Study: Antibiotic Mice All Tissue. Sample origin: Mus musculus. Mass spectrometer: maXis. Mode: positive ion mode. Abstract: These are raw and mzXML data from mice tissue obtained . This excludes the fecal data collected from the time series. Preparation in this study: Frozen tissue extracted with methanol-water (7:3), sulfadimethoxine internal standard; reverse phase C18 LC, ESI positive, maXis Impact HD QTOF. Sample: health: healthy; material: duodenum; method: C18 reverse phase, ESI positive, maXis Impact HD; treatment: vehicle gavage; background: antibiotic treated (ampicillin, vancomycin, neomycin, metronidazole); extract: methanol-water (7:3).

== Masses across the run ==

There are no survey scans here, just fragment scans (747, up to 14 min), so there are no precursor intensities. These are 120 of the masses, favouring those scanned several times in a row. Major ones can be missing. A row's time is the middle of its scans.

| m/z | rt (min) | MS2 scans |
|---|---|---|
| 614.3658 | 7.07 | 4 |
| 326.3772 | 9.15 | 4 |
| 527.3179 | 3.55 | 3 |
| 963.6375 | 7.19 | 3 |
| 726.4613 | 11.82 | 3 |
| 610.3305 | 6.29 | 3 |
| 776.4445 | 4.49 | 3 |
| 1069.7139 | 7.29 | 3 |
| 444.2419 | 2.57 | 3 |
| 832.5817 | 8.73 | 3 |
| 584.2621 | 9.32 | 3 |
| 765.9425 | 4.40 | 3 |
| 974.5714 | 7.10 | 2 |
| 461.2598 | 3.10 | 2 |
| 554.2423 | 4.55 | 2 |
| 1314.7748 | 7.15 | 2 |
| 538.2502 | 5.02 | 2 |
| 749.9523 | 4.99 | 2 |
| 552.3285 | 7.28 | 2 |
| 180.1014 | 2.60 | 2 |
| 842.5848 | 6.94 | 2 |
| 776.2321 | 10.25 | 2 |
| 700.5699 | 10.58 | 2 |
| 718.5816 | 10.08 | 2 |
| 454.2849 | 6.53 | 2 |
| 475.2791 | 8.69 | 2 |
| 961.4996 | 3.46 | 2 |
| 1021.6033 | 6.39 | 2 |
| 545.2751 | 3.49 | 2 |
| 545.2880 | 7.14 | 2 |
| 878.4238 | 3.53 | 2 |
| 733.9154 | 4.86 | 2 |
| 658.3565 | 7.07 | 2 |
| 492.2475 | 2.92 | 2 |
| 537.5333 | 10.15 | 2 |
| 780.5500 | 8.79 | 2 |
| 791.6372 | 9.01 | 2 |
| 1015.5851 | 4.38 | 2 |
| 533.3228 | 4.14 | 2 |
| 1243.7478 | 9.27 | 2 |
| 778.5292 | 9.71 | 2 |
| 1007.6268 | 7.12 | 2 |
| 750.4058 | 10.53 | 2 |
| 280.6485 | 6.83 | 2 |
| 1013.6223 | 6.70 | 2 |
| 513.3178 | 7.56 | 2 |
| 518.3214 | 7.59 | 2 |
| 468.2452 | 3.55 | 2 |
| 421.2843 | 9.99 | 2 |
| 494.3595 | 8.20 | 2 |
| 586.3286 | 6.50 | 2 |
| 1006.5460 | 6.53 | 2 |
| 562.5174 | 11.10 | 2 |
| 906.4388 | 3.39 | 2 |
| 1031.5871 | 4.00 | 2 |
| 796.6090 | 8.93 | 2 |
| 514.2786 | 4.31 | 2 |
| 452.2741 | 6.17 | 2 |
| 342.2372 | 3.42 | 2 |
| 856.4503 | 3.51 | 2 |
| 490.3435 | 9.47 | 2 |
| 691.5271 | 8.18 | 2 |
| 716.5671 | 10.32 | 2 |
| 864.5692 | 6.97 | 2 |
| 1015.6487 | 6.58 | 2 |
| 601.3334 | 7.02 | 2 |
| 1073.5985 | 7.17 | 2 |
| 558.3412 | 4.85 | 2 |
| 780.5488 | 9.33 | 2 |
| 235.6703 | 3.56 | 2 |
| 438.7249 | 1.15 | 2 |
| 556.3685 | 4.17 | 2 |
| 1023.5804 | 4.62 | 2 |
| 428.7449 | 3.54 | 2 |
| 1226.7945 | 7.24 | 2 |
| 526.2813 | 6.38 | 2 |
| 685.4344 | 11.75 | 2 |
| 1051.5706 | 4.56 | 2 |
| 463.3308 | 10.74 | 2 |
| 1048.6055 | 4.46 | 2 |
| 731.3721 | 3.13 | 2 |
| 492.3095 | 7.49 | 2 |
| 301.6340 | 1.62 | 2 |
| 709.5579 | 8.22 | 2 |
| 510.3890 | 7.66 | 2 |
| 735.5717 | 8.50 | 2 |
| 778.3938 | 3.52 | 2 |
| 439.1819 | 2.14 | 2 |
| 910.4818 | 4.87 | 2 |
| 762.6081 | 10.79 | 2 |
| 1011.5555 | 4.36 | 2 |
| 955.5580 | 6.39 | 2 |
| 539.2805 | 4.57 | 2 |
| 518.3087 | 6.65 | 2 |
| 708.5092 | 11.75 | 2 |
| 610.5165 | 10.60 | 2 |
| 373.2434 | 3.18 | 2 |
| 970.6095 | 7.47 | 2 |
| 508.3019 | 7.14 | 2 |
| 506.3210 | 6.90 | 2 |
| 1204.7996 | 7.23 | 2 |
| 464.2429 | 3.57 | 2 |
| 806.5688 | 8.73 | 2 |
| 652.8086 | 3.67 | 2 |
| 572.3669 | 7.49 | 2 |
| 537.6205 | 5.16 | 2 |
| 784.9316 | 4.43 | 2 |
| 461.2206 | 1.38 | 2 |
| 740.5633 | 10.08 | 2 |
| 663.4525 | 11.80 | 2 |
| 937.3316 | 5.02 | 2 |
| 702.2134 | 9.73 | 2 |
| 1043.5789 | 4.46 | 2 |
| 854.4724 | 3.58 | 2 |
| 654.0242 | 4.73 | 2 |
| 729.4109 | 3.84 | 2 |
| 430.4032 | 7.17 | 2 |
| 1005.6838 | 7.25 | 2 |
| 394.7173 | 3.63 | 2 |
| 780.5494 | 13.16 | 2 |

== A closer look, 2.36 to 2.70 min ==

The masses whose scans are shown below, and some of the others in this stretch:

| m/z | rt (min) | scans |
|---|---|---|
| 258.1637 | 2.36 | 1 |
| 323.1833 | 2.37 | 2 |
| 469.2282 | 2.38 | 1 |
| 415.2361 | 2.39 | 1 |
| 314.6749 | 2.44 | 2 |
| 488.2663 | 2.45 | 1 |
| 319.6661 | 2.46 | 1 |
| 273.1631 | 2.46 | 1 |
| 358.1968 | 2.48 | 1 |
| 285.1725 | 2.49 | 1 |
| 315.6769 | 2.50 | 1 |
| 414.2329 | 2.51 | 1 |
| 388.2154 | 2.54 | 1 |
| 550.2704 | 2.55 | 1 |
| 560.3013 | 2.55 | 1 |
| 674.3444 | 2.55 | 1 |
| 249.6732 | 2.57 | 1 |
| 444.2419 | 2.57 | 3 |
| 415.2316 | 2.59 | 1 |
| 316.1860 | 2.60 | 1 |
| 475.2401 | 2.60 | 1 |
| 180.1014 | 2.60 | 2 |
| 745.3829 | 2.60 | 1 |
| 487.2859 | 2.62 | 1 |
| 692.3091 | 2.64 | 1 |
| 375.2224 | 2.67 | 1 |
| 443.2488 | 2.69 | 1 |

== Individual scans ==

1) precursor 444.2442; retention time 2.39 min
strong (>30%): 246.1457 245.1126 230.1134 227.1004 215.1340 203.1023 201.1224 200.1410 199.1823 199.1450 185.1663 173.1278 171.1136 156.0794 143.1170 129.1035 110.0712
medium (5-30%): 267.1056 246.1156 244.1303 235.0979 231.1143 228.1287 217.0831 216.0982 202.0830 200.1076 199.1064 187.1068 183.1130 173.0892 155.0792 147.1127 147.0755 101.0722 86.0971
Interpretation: Low-mass fragments fit 86.0971 C5H12N+. Commonly read as 86.0971 (leucine or isoleucine immonium), though other structures fit. No confident formula. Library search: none.

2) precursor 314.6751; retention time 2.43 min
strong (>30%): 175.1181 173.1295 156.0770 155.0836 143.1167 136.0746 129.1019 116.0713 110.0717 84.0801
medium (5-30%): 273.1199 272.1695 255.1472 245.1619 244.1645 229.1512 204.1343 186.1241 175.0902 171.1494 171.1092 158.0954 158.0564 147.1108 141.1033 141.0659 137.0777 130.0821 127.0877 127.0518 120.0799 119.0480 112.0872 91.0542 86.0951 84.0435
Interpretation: Low-mass fragments fit 91.0542 C7H7+, 86.0951 C5H12N+, 84.0801 C5H10N+. Commonly read as 91.0542 (benzyl or tropylium), 86.0951 (leucine or isoleucine immonium), 84.0801 (lysine or pipecolate immonium), though other structures fit. No confident formula. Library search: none.

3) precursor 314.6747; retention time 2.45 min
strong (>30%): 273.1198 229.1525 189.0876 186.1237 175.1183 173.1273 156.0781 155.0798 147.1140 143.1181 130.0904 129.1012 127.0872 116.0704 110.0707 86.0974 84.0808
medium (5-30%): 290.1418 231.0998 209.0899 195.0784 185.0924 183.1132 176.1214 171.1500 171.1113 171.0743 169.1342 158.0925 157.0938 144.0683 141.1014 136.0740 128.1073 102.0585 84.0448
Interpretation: Low-mass fragments fit 86.0974 C5H12N+, 84.0808 C5H10N+, 84.0448 C4H6NO+. Commonly read as 86.0974 (leucine or isoleucine immonium), 84.0808 (lysine or pipecolate immonium), 84.0448 (glutamate or glutamine fragment), though other structures fit. No confident formula. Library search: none.

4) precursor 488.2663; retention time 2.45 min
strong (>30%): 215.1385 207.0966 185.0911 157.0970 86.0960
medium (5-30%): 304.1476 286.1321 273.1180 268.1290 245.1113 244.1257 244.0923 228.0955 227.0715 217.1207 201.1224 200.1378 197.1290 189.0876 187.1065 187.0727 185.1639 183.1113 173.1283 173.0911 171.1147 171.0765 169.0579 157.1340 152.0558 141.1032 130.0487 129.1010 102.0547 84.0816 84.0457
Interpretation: Low-mass fragments fit 157.1340 C8H17N2O+, 141.1032 C7H13N2O+, 102.0547 C4H8NO2+, 86.0960 C5H12N+, 84.0816 C5H10N+. Commonly read as 86.0960 (leucine or isoleucine immonium), though other structures fit. No confident formula. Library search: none.

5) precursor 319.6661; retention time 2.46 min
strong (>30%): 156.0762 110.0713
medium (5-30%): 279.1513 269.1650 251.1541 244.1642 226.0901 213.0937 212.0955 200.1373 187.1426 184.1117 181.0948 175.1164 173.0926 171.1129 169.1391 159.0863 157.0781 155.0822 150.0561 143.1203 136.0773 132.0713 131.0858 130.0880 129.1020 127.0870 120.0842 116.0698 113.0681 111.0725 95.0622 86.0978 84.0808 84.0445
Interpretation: Low-mass fragments fit 116.0698 C5H10NO2+, 84.0808 C5H10N+, 84.0445 C4H6NO+. No confident formula. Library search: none.

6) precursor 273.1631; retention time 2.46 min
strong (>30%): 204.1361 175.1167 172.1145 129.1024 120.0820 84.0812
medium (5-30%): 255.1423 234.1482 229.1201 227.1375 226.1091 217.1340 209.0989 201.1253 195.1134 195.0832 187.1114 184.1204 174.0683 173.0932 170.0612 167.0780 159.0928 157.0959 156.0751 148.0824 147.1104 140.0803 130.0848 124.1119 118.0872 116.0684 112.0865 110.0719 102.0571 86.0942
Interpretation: Low-mass fragments fit 124.1119 C8H14N+, 118.0872 C5H12NO2+, 84.0812 C5H10N+. Commonly read as 84.0812 (lysine or pipecolate immonium), though other structures fit. No confident formula. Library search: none.

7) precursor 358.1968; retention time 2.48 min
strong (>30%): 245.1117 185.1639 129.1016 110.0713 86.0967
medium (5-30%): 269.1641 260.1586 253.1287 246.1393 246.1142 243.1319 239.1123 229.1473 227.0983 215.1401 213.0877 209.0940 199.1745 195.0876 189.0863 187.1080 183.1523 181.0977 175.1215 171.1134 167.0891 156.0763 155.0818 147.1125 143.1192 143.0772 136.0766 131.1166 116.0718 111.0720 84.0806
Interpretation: Ion formula probably C16H28N3O6+. (p = 0.52).
Ranked candidates for C16H27N3O6 [M+H]+: Ile-Glu-Pro, CCC(C)C(N)C(=O)NC(CCC(=O)O)C(=O)N1CCCC1C(=O)O (0.20) | Leu-Pro-Glu, CC(C)CC(N)C(=O)N1CCCC1C(=O)NC(CCC(=O)O)C(=O)O (0.06) | Leu-Glu-Pro, CC(C)CC(N)C(=O)NC(CCC(=O)O)C(=O)N1CCCC1C(=O)O (0.05) | Ile-Pro-Glu, CCC(C)C(N)C(=O)N1CCCC1C(=O)NC(CCC(=O)O)C(=O)O (0.04) | something else (0.65)
Peak formulas, by exact mass: 260.1586 C11H22N3O4+ (C5H6O2 lost) | 245.1117 C10H17N2O5+ | 243.1319 C11H19N2O4+ | 215.1401 C10H19N2O3+ | 213.0877 C9H13N2O4+ | 189.0863 C7H13N2O4+ | 187.1080 C8H15N2O3+ | 185.1639 C10H21N2O+ | 181.0977 C9H13N2O2+ | 175.1215 C11H15N2+ | 171.1134 C8H15N2O2+ | 156.0763 C6H10N3O2+ | 155.0818 C7H11N2O2+ | 147.1125 C6H15N2O2+ | 136.0766 C8H10NO+ | 131.1166 C6H15N2O+ | 129.1016 C6H13N2O+ | 110.0713 C5H8N3+ | 86.0967 C5H12N+ | 84.0806 C5H10N+

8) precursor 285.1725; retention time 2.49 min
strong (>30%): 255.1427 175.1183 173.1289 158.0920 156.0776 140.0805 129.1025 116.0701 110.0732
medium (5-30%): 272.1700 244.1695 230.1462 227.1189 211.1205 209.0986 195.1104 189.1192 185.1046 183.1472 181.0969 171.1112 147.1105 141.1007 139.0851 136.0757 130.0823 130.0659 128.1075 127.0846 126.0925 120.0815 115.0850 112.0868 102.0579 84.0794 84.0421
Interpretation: Low-mass fragments fit 130.0659 C9H8N+, 128.1075 C7H14NO+, 120.0815 C8H10N+, 115.0850 C5H11N2O+, 84.0794 C5H10N+. Commonly read as 120.0815 (phenylalanine immonium), 84.0794 (lysine or pipecolate immonium), though other structures fit. No confident formula. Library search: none.

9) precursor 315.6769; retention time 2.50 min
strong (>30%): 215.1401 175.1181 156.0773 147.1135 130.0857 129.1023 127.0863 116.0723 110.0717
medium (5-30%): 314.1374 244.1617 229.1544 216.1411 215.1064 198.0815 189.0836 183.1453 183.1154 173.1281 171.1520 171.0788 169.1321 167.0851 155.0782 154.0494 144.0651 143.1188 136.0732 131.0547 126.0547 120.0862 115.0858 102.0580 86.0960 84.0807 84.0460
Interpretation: Low-mass fragments fit 115.0858 C5H11N2O+, 86.0960 C5H12N+, 84.0807 C5H10N+. Commonly read as 86.0960 (leucine or isoleucine immonium), 84.0807 (lysine or pipecolate immonium), though other structures fit. No confident formula. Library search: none.

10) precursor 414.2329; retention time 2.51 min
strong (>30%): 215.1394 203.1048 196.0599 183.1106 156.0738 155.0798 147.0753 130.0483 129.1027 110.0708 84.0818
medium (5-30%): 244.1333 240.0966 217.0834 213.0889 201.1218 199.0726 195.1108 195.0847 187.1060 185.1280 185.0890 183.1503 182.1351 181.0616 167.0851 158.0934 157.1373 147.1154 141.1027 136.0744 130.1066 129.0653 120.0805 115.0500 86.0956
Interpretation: Ion C18H32N5O6+, likely [M+H]+ of C18H31N5O6; structure open. (p = 0.89). Class: Polypeptides. A better scan would help confirm this.
Ranked candidates for C18H31N5O6 [M+H]+: CC(C)CC(NC(=O)C(C)N)C(=O)NC(CC(N)=O)C(=O)N1CCCC1C(=O)O (in silico) (0.06) | CCC(C)C(NC(=O)C(C)N)C(=O)NC(CC(N)=O)C(=O)N1CCCC1C(=O)O (in silico) (0.04) | something else (0.90)
Peak formulas, by exact mass: 244.1333 C15H18NO2+ | 240.0966 C10H14N3O4+ | 215.1394 C10H19N2O3+ | 201.1218 C9H17N2O3+ | 195.0847 C7H15O6+ | 185.1280 C9H17N2O2+ | 183.1503 C10H19N2O+ | 181.0616 C8H9N2O3+ | 167.0851 C13H11+ | 147.1154 C11H15+ | 147.0753 C5H11N2O3+ | 141.1027 C7H13N2O+ | 136.0744 C8H10NO+ | 129.1027 C6H13N2O+ | 129.0653 C5H9N2O2+ | 120.0805 C8H10N+ | 115.0500 C4H7N2O2+ | 110.0708 C5H8N3+ | 86.0956 C5H12N+ | 84.0818 C5H10N+

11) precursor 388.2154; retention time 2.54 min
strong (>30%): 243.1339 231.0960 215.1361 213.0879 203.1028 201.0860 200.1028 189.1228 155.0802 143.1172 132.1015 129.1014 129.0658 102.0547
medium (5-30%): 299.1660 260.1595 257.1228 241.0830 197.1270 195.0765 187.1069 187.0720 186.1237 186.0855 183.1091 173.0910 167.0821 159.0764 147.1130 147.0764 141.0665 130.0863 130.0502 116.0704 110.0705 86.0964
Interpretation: Low-mass fragments fit 116.0704 C5H10NO2+, 102.0547 C4H8NO2+, 86.0964 C5H12N+. Commonly read as 86.0964 (leucine or isoleucine immonium), though other structures fit. No confident formula. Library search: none.

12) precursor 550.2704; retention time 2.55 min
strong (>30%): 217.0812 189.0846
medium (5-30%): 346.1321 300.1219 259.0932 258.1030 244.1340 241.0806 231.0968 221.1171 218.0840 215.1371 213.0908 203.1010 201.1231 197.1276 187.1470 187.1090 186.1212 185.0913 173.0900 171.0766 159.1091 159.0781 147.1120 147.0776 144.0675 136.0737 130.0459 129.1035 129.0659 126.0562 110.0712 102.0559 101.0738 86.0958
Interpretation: Low-mass fragments fit 102.0559 C4H8NO2+, 86.0958 C5H12N+. No confident formula. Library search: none.

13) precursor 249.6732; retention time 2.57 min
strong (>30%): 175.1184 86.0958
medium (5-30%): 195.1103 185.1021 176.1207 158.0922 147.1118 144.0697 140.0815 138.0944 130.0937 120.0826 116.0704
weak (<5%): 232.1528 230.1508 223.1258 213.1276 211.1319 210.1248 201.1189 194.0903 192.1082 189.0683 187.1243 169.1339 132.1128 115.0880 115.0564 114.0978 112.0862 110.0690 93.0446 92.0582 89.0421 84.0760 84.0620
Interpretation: No confident formula. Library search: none.

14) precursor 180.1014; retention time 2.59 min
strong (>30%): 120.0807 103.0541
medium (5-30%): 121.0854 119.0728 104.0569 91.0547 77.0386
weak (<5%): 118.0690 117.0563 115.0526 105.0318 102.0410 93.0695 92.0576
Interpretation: Ion C10H14NO2+, likely [M+H]+ of C10H13NO2; structure open. (p = 0.99).
Ranked candidates for C10H13NO2 [M+H]+: Methyl l-phenylalaninate, COC(=O)C(N)Cc1ccccc1 (0.23) | N-(2-hydroxy-2-phenylethyl)acetamide, CC(=O)NCC(O)c1ccccc1 (0.03) | something else (0.74)
Peak formulas, by exact mass: 120.0807 C8H10N+ (C2H4O2 lost) | 103.0541 C8H7+ (C2H7NO2 lost) | 93.0695 C7H9+ (C3H5NO2 lost) | 91.0547 C7H7+ (C3H7NO2 lost) | 77.0386 C6H5+

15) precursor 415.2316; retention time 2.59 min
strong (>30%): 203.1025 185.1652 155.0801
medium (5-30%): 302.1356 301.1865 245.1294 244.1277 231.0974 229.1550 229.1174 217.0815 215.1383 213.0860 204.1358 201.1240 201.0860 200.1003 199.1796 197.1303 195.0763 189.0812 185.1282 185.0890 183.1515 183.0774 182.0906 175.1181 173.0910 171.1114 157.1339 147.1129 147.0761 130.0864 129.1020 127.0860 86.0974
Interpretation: Low-mass fragments fit 86.0974 C5H12N+. Commonly read as 86.0974 (leucine or isoleucine immonium), though other structures fit. No confident formula. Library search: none.

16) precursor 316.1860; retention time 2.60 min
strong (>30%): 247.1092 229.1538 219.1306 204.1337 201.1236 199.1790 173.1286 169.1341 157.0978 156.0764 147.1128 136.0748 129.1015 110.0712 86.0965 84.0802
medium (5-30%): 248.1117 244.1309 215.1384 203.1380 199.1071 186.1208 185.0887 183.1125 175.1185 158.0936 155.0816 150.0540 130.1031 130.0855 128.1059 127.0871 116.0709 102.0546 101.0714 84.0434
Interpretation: Ion C14H26N3O5+, likely [M+H]+ of C14H25N3O5; structure open. (p = 0.74). Class: Carboxylic acids and derivatives.
Peak formulas, by exact mass: 229.1538 C11H21N2O3+ (C3H5NO2 lost) | 215.1384 C10H19N2O3+ | 204.1337 C8H18N3O3+ | 203.1380 C9H19N2O3+ | 201.1236 C9H17N2O3+ | 199.1790 C11H23N2O+ | 199.1071 C9H15N2O3+ | 183.1125 C9H15N2O2+ | 173.1286 C8H17N2O2+ | 169.1341 C9H17N2O+ | 157.0978 C7H13N2O2+ | 156.0764 C6H10N3O2+ | 155.0816 C7H11N2O2+ | 150.0540 C8H8NO2+ | 147.1128 C6H15N2O2+ | 136.0748 C8H10NO+ | 130.0855 C6H12NO2+ | 129.1015 C6H13N2O+ | 128.1059 C7H14NO+ | 127.0871 C6H11N2O+ | 116.0709 C5H10NO2+ | 110.0712 C5H8N3+ | 102.0546 C4H8NO2+ | 101.0714 C4H9N2O+ | 86.0965 C5H12N+ | 84.0802 C5H10N+ | 84.0434 C4H6NO+

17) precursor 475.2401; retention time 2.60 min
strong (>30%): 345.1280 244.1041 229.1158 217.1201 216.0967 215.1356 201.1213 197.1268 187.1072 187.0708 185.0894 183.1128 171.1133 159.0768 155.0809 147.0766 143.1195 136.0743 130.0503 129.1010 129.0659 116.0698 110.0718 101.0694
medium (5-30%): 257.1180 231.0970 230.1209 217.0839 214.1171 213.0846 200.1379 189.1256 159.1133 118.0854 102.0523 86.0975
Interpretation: Low-mass fragments fit 118.0854 C5H12NO2+, 116.0698 C5H10NO2+, 101.0694 C4H9N2O+, 86.0975 C5H12N+. Commonly read as 86.0975 (leucine or isoleucine immonium), though other structures fit. No confident formula. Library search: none.

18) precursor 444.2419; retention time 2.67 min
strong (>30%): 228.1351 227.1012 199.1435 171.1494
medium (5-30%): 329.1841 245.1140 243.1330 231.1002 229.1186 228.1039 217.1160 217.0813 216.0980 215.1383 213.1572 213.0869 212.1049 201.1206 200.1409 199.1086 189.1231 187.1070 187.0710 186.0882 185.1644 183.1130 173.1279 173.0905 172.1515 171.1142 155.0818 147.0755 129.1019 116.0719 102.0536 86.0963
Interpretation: Ion formula probably C19H34N5O7+. This spectrum alone may not be enough to confirm it. (p = 0.60).
Peak formulas, by exact mass: 245.1140 C10H17N2O5+ | 243.1330 C11H19N2O4+ | 231.1002 C14H15O3+ | 229.1186 C10H17N2O4+ | 227.1012 C10H15N2O4+ | 217.0813 C8H13N2O5+ | 216.0980 C8H14N3O4+ | 215.1383 C10H19N2O3+ | 213.0869 C9H13N2O4+ | 199.1435 C10H19N2O2+ | 199.1086 C9H15N2O3+ | 189.1231 C8H17N2O3+ | 187.1070 C8H15N2O3+ | 187.0710 C7H11N2O4+ | 185.1644 C10H21N2O+ | 183.1130 C9H15N2O2+ | 173.1279 C8H17N2O2+ | 173.0905 C7H13N2O3+ | 171.1494 C9H19N2O+ | 155.0818 C7H11N2O2+ | 147.0755 C5H11N2O3+ | 129.1019 C6H13N2O+ | 86.0963 C5H12N+

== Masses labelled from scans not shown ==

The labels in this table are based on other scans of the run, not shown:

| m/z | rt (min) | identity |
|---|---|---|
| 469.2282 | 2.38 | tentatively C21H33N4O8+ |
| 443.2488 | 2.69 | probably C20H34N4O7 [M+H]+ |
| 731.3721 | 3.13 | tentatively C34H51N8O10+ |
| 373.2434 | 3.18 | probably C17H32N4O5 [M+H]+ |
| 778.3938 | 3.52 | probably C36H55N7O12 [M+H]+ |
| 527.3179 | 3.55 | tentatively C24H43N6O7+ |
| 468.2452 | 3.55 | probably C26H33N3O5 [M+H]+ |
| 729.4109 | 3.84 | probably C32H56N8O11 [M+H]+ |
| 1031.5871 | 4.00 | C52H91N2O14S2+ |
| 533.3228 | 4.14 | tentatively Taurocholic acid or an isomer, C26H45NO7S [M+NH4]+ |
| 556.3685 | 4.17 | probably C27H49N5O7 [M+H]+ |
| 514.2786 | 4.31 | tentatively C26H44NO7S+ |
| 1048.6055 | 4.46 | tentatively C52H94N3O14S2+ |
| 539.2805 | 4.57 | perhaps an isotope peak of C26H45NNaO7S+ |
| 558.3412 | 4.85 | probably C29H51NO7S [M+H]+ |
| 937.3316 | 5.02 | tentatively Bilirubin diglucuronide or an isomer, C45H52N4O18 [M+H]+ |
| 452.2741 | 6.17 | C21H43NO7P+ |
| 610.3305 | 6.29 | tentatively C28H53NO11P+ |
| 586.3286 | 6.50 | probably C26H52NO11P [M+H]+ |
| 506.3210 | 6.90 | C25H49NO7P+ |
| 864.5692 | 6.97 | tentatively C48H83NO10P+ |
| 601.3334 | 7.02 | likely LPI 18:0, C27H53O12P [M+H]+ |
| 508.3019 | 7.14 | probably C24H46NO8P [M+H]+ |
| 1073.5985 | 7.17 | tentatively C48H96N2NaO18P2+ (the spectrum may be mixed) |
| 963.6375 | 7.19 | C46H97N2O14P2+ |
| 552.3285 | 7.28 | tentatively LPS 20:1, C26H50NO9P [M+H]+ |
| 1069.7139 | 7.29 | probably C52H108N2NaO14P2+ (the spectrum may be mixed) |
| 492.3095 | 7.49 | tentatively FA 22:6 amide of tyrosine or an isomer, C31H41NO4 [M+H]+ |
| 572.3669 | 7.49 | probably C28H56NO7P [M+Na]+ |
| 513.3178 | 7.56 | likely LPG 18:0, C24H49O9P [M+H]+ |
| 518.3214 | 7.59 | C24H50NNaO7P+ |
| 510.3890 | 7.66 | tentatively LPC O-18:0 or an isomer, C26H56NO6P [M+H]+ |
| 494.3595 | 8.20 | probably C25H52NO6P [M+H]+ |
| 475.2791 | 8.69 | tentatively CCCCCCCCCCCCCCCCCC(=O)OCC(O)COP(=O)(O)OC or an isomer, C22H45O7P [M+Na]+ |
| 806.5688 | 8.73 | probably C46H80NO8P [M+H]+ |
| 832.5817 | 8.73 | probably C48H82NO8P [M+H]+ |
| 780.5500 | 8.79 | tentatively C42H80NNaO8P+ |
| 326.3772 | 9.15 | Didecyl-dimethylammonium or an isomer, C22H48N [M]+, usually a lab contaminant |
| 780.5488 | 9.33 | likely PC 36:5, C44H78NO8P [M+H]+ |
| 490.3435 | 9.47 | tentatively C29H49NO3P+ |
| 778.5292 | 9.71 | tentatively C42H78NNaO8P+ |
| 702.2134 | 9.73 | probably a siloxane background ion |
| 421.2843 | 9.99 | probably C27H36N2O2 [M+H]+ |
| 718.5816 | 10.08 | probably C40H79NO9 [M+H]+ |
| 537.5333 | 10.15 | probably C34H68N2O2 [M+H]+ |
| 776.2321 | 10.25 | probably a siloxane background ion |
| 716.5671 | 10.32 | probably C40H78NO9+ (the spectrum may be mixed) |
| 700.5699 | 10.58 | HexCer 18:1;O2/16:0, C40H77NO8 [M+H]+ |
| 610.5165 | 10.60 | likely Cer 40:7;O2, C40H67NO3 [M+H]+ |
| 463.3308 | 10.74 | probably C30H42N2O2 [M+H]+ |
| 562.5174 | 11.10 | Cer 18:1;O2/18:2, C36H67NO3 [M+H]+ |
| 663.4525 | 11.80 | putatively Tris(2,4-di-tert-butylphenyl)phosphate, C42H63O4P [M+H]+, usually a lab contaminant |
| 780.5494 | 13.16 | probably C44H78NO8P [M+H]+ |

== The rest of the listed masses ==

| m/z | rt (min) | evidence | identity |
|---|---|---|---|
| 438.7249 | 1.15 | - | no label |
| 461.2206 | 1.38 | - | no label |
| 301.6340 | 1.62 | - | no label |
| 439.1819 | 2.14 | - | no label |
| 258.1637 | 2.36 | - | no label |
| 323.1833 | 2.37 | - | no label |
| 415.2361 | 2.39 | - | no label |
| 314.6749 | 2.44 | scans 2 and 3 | no label |
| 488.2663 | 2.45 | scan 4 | no label |
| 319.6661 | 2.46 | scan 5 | no label |
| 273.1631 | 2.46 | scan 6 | no label |
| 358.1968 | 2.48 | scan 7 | tentatively C16H28N3O6+ |
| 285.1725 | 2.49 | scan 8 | no label |
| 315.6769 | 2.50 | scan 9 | no label |
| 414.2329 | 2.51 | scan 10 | probably C18H31N5O6 [M+H]+ |
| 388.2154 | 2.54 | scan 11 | no label |
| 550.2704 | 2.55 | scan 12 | no label |
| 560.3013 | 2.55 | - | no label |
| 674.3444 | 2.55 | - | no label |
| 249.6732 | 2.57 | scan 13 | no label |
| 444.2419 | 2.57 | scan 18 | tentatively C19H34N5O7+ |
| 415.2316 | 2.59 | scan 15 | no label |
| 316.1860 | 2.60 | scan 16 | probably C14H25N3O5 [M+H]+ |
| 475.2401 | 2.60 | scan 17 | no label |
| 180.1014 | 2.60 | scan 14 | probably C10H13NO2 [M+H]+ |
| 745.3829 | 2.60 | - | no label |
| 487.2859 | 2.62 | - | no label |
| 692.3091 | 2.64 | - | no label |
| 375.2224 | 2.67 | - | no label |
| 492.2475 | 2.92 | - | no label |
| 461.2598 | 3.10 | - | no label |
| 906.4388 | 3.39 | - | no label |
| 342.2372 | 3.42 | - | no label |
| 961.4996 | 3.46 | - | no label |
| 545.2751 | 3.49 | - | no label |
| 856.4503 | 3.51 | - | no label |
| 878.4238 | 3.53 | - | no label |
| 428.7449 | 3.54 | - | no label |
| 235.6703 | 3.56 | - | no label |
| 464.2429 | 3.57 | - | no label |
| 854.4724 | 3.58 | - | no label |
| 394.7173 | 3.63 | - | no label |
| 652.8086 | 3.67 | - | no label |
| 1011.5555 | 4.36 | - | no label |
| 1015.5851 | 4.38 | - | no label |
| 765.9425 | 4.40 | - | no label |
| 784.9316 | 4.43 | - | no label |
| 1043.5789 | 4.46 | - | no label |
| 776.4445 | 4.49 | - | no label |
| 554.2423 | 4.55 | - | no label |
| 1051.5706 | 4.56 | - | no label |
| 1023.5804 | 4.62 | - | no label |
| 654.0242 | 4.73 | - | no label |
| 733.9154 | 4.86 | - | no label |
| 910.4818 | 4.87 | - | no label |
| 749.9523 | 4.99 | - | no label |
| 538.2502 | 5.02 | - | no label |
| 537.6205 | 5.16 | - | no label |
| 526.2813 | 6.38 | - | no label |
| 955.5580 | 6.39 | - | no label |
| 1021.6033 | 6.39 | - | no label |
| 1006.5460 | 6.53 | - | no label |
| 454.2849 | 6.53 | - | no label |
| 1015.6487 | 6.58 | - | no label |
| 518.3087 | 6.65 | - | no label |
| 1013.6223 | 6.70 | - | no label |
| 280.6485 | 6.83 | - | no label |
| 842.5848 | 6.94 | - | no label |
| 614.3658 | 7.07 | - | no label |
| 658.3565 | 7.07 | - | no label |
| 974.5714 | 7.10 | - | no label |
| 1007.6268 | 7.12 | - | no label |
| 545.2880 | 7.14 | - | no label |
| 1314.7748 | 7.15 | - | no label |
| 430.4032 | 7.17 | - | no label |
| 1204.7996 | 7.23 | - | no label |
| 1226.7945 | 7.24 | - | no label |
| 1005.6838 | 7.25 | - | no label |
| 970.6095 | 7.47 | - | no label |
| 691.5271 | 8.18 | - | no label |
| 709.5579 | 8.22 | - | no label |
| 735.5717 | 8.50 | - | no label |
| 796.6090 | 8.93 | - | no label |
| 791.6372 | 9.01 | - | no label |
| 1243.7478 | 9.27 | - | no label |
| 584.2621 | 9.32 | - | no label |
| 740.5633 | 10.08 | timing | probably [M+Na]+ of the molecule that gives 718.5816 (C40H79NO9) |
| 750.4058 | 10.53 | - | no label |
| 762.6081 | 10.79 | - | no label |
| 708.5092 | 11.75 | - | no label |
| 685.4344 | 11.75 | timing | probably [M+Na]+ of the molecule that gives 663.4525 (putatively Tris(2,4-di-tert-butylphenyl)phosphate), usually a lab contaminant |
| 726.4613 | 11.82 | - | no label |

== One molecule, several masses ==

- At 10.08 min, 2 masses probably come from one molecule, C40H79NO9: 718.5816 [M+H]+ and 740.5633 [M+Na]+.
- At 11.80 min, 2 masses probably come from one molecule, putatively Tris(2,4-di-tert-butylphenyl)phosphate (C42H63O4P), usually a lab contaminant: 663.4525 [M+H]+ and 685.4344 [M+Na]+.